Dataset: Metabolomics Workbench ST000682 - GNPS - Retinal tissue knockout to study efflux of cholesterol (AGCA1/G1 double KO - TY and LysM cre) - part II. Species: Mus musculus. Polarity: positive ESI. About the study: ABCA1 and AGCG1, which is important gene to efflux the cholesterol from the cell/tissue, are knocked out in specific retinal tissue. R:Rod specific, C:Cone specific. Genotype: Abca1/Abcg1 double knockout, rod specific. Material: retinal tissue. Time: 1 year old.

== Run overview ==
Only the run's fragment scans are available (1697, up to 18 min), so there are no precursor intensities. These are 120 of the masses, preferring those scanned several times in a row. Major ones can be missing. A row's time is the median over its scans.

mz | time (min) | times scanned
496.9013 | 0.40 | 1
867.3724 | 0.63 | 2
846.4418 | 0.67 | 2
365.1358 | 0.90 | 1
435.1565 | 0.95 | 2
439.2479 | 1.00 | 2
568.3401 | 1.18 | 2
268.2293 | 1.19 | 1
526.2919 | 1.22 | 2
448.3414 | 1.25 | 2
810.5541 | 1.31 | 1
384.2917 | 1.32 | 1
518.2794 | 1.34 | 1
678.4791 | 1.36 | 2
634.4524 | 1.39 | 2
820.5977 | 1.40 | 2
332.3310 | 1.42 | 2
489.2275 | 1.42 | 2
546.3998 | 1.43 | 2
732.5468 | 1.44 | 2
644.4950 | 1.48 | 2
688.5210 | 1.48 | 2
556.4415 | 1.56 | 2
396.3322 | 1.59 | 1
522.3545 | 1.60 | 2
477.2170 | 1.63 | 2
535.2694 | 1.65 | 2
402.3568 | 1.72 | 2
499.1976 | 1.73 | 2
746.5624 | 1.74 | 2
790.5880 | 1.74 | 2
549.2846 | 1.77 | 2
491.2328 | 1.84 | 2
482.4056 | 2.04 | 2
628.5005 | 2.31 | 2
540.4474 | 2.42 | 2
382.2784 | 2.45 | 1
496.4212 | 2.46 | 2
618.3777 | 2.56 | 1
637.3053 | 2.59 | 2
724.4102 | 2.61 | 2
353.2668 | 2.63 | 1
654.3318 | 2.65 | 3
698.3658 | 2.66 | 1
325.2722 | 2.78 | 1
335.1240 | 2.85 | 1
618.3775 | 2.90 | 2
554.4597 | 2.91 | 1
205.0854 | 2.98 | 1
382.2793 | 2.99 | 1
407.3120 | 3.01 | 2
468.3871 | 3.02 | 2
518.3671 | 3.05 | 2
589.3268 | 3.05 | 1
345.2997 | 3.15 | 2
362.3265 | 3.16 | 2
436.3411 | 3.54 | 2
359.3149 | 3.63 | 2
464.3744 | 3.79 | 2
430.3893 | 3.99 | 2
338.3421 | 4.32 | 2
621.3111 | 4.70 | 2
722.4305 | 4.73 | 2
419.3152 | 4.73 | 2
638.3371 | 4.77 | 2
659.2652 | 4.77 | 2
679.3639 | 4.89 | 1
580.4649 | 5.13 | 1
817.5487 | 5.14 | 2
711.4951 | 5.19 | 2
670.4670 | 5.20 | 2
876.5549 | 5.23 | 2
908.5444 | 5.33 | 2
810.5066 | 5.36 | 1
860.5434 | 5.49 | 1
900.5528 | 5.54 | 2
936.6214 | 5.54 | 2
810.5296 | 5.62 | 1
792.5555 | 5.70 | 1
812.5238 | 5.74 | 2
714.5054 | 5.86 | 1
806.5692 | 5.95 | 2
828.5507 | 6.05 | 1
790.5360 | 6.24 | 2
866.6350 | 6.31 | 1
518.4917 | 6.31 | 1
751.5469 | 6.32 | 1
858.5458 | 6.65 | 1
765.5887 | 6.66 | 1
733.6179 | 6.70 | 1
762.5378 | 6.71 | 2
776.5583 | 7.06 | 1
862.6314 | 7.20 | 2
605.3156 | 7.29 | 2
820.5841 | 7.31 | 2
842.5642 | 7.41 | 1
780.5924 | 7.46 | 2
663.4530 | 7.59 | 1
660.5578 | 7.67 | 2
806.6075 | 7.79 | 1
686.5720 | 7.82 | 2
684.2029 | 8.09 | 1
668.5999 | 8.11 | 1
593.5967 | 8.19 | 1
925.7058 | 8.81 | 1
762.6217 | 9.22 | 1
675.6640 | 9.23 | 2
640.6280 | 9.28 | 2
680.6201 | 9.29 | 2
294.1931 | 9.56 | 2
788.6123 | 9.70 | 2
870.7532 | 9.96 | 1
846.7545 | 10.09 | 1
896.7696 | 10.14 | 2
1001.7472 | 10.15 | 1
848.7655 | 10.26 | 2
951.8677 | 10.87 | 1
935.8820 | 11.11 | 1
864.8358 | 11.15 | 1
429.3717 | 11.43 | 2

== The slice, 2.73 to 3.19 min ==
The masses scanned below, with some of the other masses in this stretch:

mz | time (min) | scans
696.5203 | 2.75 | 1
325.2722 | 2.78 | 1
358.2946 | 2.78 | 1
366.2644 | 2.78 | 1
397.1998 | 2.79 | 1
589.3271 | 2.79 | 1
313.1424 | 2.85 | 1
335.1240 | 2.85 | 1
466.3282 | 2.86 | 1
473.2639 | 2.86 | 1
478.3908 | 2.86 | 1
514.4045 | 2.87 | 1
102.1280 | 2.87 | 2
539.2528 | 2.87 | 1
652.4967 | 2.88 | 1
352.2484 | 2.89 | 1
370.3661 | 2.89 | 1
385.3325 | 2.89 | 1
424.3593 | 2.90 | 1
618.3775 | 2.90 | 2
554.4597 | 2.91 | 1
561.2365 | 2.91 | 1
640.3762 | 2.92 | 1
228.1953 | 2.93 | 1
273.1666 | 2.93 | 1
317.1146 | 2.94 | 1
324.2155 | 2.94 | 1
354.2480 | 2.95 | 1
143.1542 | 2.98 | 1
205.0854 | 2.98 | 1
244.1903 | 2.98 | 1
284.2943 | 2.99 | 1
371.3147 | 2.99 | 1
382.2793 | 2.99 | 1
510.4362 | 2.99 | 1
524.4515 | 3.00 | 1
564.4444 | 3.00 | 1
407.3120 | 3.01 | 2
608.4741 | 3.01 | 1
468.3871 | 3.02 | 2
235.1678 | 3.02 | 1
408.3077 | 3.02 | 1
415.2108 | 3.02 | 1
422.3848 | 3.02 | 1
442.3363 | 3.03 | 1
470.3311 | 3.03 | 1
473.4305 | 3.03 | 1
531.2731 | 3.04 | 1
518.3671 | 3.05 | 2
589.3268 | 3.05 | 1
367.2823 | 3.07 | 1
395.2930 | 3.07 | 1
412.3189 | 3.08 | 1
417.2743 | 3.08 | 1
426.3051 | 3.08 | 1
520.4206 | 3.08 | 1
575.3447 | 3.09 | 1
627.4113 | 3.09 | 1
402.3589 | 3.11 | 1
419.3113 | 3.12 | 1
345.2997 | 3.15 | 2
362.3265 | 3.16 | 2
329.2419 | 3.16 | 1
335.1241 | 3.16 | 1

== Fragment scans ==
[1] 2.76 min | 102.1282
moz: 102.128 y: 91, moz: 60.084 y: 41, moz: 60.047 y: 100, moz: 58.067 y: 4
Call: Best ion formula, uncertain: C6H16N+. Much of the strong signal is not assigned to this ion.

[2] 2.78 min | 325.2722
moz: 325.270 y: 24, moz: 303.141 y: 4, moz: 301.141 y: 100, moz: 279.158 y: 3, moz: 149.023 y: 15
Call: Best ion formula, uncertain: C18H38NaO3+. This ion alone may not settle the call. Much of the strong signal is not assigned to this ion.

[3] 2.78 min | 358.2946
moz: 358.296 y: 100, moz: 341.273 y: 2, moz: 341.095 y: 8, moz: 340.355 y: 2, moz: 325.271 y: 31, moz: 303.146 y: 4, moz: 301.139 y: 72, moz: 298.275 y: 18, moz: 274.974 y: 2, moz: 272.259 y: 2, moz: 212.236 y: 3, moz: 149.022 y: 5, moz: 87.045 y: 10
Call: Best ion formula, uncertain: C20H40NO4+. May be an in-source fragment.

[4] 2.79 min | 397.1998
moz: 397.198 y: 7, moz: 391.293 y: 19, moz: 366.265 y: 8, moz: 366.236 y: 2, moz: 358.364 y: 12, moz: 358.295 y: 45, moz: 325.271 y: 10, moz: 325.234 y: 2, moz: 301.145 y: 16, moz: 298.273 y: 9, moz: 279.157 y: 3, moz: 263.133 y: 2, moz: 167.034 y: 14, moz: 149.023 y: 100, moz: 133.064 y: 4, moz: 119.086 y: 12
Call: Best ion formula, uncertain: C24H29O5+. The call may need more than this one scan. Estimated probability 0.55.
Peak formulas, by exact mass: 119.086 C9H11+; 149.023 C8H5O3+; 167.034 C8H7O4+; 301.145 C18H21O4+ loss of C6H8O; 397.198 C24H29O5+ (precursor)

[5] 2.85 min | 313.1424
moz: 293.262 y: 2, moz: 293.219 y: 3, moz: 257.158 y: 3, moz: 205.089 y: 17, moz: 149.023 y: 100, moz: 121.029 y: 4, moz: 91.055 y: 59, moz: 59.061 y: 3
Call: Likely Benzyl butyl phthalate, CCCCOC(=O)c1ccccc1C(=O)OCc1ccccc1 or a close isomer (C19H20O4, [M+H]+). Estimated probability 0.81. Class: Benzene and substituted derivatives.
Ranked candidates for C19H20O4 [M+H]+: Benzyl butyl phthalate, CCCCOC(=O)c1ccccc1C(=O)OCc1ccccc1: 45%; other: 55%
Peak formulas, by exact mass: 91.055 C7H7+; 121.029 C7H5O2+; 149.023 C8H5O3+

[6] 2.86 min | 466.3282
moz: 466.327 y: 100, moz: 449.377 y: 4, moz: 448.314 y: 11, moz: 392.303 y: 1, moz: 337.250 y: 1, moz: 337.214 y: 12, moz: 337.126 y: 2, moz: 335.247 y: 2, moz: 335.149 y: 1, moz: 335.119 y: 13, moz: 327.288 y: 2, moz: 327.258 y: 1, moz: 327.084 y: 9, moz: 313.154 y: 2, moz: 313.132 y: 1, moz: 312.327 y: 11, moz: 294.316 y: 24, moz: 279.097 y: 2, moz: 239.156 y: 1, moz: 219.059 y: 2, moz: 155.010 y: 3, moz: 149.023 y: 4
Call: Tentatively the lipid LPE O-18:1 (C23H48NO6P, [M+H]+). Estimated probability 0.56.
Peak formulas, by exact mass: 149.023 C8H5O3+; 155.010 C3H8O5P+; 294.316 C20H40N+; 312.327 C20H42NO+; 327.288 C20H39O3+; 337.214 C16H34O5P+; 337.250 C17H38O4P+; 466.327 C23H49NO6P+ (precursor)

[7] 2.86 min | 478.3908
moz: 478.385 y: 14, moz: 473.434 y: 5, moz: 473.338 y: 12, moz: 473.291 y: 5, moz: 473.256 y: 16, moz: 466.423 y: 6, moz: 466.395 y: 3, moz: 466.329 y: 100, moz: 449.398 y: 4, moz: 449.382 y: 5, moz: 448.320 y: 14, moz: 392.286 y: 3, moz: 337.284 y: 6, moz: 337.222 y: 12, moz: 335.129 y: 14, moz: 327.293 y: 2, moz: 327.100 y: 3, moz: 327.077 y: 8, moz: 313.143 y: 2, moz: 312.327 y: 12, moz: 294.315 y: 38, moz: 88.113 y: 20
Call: Best ion formula, uncertain: C29H52NO4+. A better scan would help confirm this. Much of the strong signal is not assigned to this ion.

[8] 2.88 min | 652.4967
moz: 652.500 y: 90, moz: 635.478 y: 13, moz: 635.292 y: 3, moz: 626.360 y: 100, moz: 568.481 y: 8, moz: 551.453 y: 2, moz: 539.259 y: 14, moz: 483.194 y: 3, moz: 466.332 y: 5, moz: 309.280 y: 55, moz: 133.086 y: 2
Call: The ion is C34H70NO10+. A better scan would help confirm this.

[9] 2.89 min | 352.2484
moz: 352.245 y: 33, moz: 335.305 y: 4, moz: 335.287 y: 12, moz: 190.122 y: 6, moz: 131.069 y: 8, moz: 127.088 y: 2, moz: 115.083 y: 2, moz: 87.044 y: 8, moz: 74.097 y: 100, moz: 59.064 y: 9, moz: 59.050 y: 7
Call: Formula candidates: C20H34NO4+, score 0.70. Assuming C20H34NO4+: fragments: 190.122 C12H16NO+, 87.044 C4H7O2+, 74.097 C4H12N+, 59.050 C3H7O+. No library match.

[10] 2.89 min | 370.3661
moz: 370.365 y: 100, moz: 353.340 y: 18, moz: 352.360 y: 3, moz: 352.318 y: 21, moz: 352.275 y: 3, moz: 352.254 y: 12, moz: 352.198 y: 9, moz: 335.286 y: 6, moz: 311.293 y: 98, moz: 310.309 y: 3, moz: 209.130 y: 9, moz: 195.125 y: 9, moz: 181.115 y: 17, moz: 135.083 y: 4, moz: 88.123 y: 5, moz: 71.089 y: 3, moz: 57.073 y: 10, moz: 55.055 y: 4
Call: Precursor loses NH3 to 353.340, C3H9N to 311.293. Formula candidates: C23H48NO2+, score 0.62. The first would be C23H47NO2 as [M+H]+. Assuming C23H48NO2+: assigned ions: 353.340 C23H45O2+, 311.293 C20H39O2+. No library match.

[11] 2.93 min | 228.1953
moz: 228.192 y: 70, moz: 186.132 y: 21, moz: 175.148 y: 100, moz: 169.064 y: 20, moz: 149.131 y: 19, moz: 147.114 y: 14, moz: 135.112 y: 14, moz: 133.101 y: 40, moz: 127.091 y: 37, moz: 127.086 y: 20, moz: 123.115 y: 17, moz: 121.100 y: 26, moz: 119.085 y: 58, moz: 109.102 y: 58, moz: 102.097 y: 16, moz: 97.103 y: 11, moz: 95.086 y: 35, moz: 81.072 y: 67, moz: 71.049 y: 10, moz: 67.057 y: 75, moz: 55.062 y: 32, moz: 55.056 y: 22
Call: By mass alone: 109.102 C8H13+, 95.086 C7H11+, 71.049 C4H7O+. Formula: undetermined. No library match.

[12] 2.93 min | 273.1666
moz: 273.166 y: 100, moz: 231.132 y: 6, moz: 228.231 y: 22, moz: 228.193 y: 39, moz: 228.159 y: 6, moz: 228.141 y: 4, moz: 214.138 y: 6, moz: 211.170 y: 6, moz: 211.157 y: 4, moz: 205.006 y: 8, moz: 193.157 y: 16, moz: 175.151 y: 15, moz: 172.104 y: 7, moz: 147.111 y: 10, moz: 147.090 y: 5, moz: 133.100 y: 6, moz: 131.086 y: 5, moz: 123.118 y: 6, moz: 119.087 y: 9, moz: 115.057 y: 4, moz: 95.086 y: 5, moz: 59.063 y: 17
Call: By mass alone: 95.086 C7H11+. Formula: undetermined. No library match.

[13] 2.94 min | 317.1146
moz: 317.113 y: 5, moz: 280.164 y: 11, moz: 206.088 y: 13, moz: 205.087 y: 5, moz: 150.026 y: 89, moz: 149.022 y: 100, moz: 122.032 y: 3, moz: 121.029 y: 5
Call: C16H22KO4+; most likely C16H22O4 as [M+K]+. No structure assigned. Much of the strong signal is not assigned to this ion.

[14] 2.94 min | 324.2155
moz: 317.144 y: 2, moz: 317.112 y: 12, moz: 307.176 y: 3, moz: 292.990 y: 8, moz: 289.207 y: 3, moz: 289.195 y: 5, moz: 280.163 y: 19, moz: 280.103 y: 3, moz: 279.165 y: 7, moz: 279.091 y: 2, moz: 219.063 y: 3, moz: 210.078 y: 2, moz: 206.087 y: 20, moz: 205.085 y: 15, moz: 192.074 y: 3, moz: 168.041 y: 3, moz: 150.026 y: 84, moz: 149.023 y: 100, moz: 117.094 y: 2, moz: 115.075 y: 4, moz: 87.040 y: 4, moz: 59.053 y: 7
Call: Best ion formula, uncertain: C18H30NO4+. A better scan would help confirm this. Much of the strong signal is not assigned to this ion.

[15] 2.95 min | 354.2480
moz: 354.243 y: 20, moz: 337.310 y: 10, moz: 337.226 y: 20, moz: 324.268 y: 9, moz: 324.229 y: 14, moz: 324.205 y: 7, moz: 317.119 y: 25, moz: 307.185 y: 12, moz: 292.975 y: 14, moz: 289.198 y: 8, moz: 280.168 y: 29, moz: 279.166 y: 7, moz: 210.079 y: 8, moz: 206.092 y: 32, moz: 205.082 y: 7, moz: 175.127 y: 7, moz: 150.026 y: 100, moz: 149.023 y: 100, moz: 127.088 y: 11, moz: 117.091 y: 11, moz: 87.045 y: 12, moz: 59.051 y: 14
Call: Best ion formula, uncertain: C16H36NO7+. The call may need more than this one scan. Much of the strong signal is not assigned to this ion.

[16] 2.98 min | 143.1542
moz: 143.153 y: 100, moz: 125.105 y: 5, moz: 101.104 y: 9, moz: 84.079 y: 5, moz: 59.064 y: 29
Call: Best ion formula, uncertain: C8H19N2+. The call may need more than this one scan.

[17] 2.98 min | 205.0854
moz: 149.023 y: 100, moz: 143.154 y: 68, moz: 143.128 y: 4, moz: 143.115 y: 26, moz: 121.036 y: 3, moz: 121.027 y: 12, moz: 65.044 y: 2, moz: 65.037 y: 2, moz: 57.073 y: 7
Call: The ion is C12H13O3+. A better scan would help confirm this. Much of the strong signal is not assigned to this ion.

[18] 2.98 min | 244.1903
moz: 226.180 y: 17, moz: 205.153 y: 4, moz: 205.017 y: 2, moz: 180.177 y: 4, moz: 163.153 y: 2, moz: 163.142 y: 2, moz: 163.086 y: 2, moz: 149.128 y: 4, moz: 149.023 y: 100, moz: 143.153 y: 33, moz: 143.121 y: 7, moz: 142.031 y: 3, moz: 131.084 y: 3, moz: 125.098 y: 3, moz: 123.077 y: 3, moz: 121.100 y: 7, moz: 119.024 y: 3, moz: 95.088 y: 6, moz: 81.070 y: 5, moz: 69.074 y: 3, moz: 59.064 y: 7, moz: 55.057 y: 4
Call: Best ion formula, uncertain: C13H26NO3+. Much of the strong signal is not assigned to this ion.

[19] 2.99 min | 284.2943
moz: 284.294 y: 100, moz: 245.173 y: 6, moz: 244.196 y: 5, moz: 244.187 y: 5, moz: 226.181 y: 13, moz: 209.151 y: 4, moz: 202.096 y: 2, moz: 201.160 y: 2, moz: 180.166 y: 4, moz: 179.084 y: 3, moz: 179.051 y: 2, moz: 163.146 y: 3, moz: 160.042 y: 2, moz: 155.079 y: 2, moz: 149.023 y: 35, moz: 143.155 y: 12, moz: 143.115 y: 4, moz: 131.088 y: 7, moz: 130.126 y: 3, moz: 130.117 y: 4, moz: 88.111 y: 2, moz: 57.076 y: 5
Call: Best ion formula, uncertain: C18H38NO+.

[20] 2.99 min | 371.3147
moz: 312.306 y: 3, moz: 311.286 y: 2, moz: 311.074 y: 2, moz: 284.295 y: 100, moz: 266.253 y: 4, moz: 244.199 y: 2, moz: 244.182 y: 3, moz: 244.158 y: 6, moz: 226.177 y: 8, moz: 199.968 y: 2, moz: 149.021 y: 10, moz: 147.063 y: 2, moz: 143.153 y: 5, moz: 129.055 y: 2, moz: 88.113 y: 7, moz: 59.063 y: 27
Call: Best ion formula, uncertain: C22H43O4+. The call may need more than this one scan.

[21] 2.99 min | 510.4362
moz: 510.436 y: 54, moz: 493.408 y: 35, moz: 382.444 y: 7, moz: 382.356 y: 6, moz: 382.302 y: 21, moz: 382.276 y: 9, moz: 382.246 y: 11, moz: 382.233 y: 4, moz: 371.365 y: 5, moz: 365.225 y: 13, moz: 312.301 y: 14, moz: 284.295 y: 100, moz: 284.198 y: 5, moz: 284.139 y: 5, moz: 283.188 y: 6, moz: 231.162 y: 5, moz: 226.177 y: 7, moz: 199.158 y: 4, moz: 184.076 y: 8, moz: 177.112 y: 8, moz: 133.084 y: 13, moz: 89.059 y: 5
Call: Best ion formula, uncertain: C27H60NO7+. The call may need more than this one scan. Much of the strong signal is not assigned to this ion.

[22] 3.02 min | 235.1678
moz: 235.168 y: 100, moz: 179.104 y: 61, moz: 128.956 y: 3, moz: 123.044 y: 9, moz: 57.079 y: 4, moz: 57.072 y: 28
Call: Best ion formula, uncertain: C15H23O2+. A better scan would help confirm this.

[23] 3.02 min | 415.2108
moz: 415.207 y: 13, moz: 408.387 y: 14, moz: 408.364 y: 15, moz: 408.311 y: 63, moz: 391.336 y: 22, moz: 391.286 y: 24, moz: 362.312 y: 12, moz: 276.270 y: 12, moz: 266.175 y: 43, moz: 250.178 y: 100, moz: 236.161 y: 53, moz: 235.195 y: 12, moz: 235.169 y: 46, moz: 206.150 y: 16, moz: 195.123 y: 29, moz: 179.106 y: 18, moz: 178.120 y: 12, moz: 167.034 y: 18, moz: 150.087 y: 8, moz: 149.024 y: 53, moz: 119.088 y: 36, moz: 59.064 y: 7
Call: Best ion formula, uncertain: C24H31O6+.

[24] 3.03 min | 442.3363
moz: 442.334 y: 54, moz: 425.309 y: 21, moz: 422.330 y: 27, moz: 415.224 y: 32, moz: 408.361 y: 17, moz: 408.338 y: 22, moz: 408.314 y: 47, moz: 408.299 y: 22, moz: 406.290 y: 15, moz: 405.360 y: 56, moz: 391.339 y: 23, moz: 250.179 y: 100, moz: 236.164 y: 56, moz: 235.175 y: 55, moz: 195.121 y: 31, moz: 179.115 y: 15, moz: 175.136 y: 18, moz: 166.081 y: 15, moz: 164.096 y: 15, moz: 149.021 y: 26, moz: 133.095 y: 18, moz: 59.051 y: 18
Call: Precursor loses NH3 to 425.309, HF to 422.330. Formula: undetermined. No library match.

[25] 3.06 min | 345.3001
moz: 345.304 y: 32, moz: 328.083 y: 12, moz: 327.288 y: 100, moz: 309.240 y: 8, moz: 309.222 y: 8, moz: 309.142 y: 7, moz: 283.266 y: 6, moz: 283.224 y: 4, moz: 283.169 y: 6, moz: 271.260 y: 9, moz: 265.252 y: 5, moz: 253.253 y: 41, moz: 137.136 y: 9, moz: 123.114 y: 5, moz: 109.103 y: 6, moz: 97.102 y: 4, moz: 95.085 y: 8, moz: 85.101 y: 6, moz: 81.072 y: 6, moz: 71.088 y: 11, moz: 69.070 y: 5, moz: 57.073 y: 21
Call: Tentatively the lipid MG 17:0 (C20H40O4, [M+H]+). A better scan would help confirm this. Estimated probability 0.69.
Peak formulas, by exact mass: 69.070 C5H9+; 85.101 C6H13+; 95.085 C7H11+; 97.102 C7H13+; 253.253 C17H33O+ loss of C3H8O3; 265.252 C18H33O+; 327.288 C20H39O3+ loss of H2O

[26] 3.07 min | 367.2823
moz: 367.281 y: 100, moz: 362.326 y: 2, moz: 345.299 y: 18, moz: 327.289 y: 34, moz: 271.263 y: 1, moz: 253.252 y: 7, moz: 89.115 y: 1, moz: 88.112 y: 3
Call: Elutes with scan 25, and together they fit one molecule, C20H40O4, as [M+H]+ there and [M+Na]+ here. The ion is then C20H40NaO4+.
Peak formulas, by exact mass: 253.252 C17H33O+; 271.263 C17H35O2+ loss of C3H5NaO2; 327.289 C20H39O3+ loss of HNaO; 367.281 C20H40NaO4+ (precursor)

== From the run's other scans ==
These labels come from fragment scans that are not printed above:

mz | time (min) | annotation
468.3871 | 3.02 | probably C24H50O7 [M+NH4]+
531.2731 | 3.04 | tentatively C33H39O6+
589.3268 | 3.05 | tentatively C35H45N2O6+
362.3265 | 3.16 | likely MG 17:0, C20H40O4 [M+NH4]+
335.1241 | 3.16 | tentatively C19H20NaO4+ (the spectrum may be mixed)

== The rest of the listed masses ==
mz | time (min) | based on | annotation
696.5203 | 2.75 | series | probably a PEG-type polymer or detergent, in a series 44.026 Da apart in neutral mass
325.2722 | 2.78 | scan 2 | tentatively C18H38NaO3+ (the spectrum may be mixed)
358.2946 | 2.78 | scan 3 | tentatively C20H40NO4+
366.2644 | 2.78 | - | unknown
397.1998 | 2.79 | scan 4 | tentatively C24H29O5+
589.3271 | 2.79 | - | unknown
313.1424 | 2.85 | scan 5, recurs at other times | likely Benzyl butyl phthalate or an isomer, C19H20O4 [M+H]+, usually a lab contaminant (perhaps background, or a peak's tail)
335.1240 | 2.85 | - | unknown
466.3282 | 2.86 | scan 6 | tentatively LPE O-18:1, C23H48NO6P [M+H]+
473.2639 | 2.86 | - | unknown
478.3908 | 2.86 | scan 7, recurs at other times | tentatively C29H52NO4+ (the spectrum may be mixed) (perhaps background, or a peak's tail)
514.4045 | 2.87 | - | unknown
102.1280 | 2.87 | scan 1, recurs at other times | tentatively C6H16N+ (the spectrum may be mixed) (perhaps background, or a peak's tail)
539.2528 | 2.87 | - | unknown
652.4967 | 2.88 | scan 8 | probably C34H70NO10+, in a PEG-type series, so probably a contaminant
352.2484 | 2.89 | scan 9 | unknown
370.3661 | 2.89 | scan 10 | unknown
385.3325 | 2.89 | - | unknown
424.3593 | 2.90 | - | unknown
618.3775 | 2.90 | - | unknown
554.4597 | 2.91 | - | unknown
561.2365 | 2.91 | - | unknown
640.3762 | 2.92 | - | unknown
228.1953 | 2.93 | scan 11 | unknown
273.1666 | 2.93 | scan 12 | unknown
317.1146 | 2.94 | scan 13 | probably C16H22O4 [M+K]+ (the spectrum may be mixed)
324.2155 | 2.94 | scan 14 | tentatively C18H30NO4+ (the spectrum may be mixed)
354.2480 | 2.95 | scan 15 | tentatively C16H36NO7+ (the spectrum may be mixed)
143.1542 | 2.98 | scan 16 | tentatively C8H19N2+
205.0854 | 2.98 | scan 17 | probably C12H13O3+ (the spectrum may be mixed)
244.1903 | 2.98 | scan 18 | tentatively C13H26NO3+ (the spectrum may be mixed)
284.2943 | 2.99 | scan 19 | tentatively C18H38NO+
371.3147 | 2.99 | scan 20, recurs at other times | tentatively C22H43O4+ (perhaps background, or a peak's tail)
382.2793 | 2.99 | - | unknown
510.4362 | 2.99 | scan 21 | tentatively C27H60NO7+ (the spectrum may be mixed)
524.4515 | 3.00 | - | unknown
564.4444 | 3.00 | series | probably a PEG-type polymer or detergent, in a series 44.026 Da apart in neutral mass
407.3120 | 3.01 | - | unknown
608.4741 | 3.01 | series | probably a PEG-type polymer or detergent, in a series 44.026 Da apart in neutral mass
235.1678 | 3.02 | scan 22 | tentatively C15H23O2+
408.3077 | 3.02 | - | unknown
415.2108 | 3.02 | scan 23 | tentatively C24H31O6+
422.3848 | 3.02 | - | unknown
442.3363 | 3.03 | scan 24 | unknown
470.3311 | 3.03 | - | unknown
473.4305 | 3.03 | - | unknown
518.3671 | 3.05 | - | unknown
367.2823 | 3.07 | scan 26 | tentatively C20H40NaO4+
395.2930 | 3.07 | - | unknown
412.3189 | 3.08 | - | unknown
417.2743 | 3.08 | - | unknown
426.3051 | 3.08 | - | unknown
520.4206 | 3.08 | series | probably a PEG-type polymer or detergent, in a series 44.026 Da apart in neutral mass
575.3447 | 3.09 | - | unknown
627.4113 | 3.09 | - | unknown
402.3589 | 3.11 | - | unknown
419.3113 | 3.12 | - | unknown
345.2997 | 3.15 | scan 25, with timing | probably [M+H]+ of the molecule that gives 362.3265 (likely MG 17:0)
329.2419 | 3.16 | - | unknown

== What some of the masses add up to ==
- At 3.16 min, 2 masses probably come from one molecule, likely MG 17:0 (C20H40O4): 362.3265 [M+NH4]+ and 345.2997 [M+H]+.